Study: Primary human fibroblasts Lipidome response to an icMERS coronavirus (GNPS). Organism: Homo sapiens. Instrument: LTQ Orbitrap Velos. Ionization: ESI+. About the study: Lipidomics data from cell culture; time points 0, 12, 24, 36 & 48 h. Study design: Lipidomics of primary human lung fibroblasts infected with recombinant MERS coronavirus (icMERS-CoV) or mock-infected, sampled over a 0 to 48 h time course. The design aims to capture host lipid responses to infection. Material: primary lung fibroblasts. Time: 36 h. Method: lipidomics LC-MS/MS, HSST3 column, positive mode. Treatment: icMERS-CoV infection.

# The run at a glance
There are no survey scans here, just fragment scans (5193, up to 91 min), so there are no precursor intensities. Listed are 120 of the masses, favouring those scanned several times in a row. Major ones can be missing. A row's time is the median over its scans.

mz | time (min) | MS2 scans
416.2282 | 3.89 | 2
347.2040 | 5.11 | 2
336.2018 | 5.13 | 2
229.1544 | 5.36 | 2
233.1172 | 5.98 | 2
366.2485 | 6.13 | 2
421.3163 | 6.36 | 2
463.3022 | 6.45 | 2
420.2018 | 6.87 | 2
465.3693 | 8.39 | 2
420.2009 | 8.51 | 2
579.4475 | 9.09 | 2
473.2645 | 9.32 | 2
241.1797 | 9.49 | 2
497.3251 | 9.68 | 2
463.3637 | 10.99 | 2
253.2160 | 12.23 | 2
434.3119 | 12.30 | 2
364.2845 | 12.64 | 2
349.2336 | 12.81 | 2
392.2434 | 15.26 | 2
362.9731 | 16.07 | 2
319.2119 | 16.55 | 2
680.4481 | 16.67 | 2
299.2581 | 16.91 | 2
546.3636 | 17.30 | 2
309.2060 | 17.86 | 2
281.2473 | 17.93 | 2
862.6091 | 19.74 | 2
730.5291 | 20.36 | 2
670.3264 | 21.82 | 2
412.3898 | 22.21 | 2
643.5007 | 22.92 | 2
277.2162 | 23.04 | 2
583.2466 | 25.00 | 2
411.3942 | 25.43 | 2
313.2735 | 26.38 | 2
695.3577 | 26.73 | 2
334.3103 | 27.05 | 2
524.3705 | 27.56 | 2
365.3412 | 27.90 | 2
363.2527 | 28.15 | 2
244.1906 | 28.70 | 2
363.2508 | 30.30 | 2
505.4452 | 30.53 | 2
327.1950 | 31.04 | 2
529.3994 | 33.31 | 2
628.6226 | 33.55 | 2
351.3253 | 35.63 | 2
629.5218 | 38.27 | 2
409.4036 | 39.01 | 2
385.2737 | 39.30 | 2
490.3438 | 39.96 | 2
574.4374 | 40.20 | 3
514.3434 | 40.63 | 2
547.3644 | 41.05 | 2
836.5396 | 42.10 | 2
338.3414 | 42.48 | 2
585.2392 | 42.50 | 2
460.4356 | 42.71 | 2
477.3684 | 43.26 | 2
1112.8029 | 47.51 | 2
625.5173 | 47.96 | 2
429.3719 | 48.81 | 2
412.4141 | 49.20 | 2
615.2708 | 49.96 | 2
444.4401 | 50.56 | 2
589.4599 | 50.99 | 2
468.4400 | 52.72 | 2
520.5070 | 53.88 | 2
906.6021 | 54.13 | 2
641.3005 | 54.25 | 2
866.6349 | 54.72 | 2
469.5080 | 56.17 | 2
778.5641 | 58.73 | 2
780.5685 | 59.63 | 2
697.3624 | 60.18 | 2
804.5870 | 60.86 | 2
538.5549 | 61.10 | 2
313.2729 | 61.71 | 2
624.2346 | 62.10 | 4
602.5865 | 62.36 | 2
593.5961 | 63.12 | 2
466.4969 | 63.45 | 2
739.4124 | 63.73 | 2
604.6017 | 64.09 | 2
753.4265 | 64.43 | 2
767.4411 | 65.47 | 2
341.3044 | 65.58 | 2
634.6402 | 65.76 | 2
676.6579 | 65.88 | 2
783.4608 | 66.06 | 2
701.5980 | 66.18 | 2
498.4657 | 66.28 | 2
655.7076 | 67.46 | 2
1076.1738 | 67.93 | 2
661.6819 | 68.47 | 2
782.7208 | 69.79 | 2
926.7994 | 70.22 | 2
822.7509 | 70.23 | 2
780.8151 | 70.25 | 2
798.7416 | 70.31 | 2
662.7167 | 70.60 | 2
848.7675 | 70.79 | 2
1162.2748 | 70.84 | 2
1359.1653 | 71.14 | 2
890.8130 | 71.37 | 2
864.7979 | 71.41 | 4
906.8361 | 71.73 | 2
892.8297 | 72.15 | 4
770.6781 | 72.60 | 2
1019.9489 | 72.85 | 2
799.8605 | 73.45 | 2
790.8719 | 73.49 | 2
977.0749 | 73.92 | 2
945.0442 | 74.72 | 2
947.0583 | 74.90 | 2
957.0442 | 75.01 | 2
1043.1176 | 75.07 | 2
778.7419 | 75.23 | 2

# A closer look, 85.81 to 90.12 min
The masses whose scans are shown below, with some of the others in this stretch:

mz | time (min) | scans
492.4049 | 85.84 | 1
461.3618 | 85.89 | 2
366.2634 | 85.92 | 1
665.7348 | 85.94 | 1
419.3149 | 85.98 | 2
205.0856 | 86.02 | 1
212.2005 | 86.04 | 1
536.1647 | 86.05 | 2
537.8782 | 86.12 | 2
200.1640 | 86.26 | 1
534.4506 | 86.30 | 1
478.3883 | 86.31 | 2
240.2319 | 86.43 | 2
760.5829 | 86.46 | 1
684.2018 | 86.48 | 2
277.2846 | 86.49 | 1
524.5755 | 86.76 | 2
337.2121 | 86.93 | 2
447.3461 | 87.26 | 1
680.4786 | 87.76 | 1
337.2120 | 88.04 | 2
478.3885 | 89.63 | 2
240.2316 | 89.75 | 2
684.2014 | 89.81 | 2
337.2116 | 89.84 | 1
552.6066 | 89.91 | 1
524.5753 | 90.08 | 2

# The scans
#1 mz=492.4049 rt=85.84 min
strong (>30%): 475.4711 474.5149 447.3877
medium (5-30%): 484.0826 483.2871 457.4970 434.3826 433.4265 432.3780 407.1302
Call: Ion formula probably C30H54NO4+. Much of the strong signal is not assigned to this ion.

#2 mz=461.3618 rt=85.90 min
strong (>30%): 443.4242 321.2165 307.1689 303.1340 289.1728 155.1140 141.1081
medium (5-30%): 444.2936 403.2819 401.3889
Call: Ion formula probably C29H49O4+. A better scan would help confirm this. Much of the strong signal is not assigned to this ion.

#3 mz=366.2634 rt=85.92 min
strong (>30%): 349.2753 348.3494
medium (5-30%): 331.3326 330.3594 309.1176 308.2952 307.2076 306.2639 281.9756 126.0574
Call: Ion formula probably C21H36NO4+. A better scan would help confirm this. Much of the strong signal is not assigned to this ion.

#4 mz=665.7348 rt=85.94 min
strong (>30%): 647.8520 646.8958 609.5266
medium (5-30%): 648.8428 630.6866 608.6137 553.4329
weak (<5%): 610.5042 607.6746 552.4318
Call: Likely inorganic or metal-containing ion. A better scan would help confirm this. Confidence 0.76.

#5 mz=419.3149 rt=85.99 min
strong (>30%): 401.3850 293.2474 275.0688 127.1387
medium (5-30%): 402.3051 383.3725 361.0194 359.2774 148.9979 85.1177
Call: Ion formula probably C26H43O4+. A better scan would help confirm this. Much of the strong signal is not assigned to this ion.

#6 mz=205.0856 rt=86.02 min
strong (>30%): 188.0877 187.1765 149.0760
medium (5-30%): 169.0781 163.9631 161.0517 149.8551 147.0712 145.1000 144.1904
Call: Ion formula probably C12H13O3+. A better scan would help confirm this. Much of the strong signal is not assigned to this ion.

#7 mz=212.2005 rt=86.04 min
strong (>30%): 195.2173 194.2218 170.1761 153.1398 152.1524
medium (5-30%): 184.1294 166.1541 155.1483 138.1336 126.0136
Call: Ion formula probably C13H26NO+. Much of the strong signal is not assigned to this ion.

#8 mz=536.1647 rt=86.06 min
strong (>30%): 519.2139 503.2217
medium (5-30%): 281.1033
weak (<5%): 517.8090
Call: Likely siloxane background ion. A better scan would help confirm this. Confidence 0.93.

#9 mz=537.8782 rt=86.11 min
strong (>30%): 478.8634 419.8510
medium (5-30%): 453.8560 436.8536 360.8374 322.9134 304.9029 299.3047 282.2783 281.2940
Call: Likely inorganic or metal-containing ion. Confidence 0.80.

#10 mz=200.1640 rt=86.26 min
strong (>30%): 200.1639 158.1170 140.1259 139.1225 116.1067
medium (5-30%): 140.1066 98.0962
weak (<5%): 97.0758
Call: Ion C11H22NO2+, likely [M+H]+ of C11H21NO2; structure open. Confidence 0.74.
Fragment ions:
98.0962 C6H12N+
116.1067 C6H14NO+ (C5H8O lost)
140.1066 C8H14NO+ (C3H8O lost)
158.1170 C8H16NO2+ (C3H6 lost)
200.1639 precursor

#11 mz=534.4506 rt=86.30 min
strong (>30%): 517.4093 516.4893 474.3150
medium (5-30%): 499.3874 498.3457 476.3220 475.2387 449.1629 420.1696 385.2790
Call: Ion formula probably C33H60NO4+. A better scan would help confirm this.

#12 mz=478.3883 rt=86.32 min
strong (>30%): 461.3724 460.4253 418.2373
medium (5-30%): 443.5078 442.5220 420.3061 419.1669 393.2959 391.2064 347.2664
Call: Ion formula probably C29H52NO4+.

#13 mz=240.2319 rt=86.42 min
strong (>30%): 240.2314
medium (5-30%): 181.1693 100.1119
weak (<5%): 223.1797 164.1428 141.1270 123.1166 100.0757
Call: Ion formula probably C15H30NO+.

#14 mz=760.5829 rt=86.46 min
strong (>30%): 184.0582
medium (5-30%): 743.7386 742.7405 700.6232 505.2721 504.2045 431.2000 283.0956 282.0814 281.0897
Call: Ion formula probably C42H83NO8P+.

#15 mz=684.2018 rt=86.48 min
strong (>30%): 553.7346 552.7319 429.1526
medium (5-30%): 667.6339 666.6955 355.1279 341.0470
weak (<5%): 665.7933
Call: Likely siloxane background ion. A better scan would help confirm this. Confidence 0.93.

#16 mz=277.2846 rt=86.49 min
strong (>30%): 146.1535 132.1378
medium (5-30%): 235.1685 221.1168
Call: Small ions: 146.1535 C8H20NO+, 132.1378 C7H18NO+.

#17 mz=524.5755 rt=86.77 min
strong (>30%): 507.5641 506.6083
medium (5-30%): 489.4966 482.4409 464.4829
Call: Ion formula probably C35H74NO+.

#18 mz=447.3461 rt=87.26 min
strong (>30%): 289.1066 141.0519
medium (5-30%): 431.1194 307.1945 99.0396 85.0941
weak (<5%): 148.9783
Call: Ion formula probably C28H47O4+. A better scan would help confirm this. Much of the strong signal is not assigned to this ion.

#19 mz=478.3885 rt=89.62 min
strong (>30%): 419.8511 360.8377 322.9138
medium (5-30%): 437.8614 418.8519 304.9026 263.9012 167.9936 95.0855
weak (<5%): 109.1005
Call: Ion formula probably C29H52NO4+. A better scan would help confirm this. Much of the strong signal is not assigned to this ion.

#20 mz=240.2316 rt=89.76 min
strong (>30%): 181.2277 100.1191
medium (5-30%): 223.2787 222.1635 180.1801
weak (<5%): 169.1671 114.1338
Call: Ion formula probably C15H30NO+. A better scan would help confirm this. Much of the strong signal is not assigned to this ion.

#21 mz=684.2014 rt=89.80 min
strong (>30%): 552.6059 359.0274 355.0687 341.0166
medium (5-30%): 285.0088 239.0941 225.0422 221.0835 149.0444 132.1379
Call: Likely siloxane background ion. Confidence 0.95.

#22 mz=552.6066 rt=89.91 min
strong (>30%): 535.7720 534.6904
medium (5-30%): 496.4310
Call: Ion formula probably C37H78NO+.

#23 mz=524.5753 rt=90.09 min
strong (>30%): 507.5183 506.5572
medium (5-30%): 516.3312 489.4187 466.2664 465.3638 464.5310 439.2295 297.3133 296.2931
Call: Ion formula probably C35H74NO+.

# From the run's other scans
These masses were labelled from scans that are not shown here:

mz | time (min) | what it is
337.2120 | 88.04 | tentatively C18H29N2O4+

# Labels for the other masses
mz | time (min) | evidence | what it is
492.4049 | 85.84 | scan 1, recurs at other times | tentatively C30H54NO4+ (the spectrum may be mixed) (perhaps background, or a peak's tail)
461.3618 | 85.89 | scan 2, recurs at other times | tentatively C29H49O4+ (the spectrum may be mixed) (perhaps background, or a peak's tail)
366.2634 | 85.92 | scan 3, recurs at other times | tentatively C21H36NO4+ (the spectrum may be mixed) (perhaps background, or a peak's tail)
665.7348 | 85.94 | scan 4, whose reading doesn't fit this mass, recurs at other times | not assigned (perhaps background, or a peak's tail)
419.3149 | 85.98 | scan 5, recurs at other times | tentatively C26H43O4+ (the spectrum may be mixed) (perhaps background, or a peak's tail)
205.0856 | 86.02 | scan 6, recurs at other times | tentatively C12H13O3+ (the spectrum may be mixed) (perhaps background, or a peak's tail)
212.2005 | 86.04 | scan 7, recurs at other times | tentatively C13H26NO+ (the spectrum may be mixed) (perhaps background, or a peak's tail)
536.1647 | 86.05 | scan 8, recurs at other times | probably a siloxane background ion (perhaps background, or a peak's tail)
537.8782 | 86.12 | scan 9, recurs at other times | probably an inorganic or metal-containing ion (perhaps background, or a peak's tail)
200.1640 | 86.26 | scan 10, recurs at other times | probably C11H21NO2 [M+H]+ (perhaps background, or a peak's tail)
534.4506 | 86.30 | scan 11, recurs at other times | tentatively C33H60NO4+ (perhaps background, or a peak's tail)
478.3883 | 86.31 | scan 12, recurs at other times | tentatively C29H52NO4+ (perhaps background, or a peak's tail)
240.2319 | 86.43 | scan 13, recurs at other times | tentatively C15H30NO+ (perhaps background, or a peak's tail)
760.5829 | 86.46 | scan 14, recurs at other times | tentatively C42H83NO8P+ (perhaps background, or a peak's tail)
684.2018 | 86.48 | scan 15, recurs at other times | probably a siloxane background ion (perhaps background, or a peak's tail)
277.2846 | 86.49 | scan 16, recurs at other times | not assigned (perhaps background, or a peak's tail)
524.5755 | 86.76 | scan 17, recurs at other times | tentatively C35H74NO+ (perhaps background, or a peak's tail)
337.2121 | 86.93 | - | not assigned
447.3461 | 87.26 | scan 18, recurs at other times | tentatively C28H47O4+ (the spectrum may be mixed) (perhaps background, or a peak's tail)
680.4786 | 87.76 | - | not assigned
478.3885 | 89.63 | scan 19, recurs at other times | tentatively C29H52NO4+ (the spectrum may be mixed) (perhaps background, or a peak's tail)
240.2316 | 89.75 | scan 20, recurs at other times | tentatively C15H30NO+ (the spectrum may be mixed) (perhaps background, or a peak's tail)
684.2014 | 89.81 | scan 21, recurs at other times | probably a siloxane background ion (perhaps background, or a peak's tail)
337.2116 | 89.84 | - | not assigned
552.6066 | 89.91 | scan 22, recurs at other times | tentatively C37H78NO+ (perhaps background, or a peak's tail)
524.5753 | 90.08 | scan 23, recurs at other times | tentatively C35H74NO+ (perhaps background, or a peak's tail)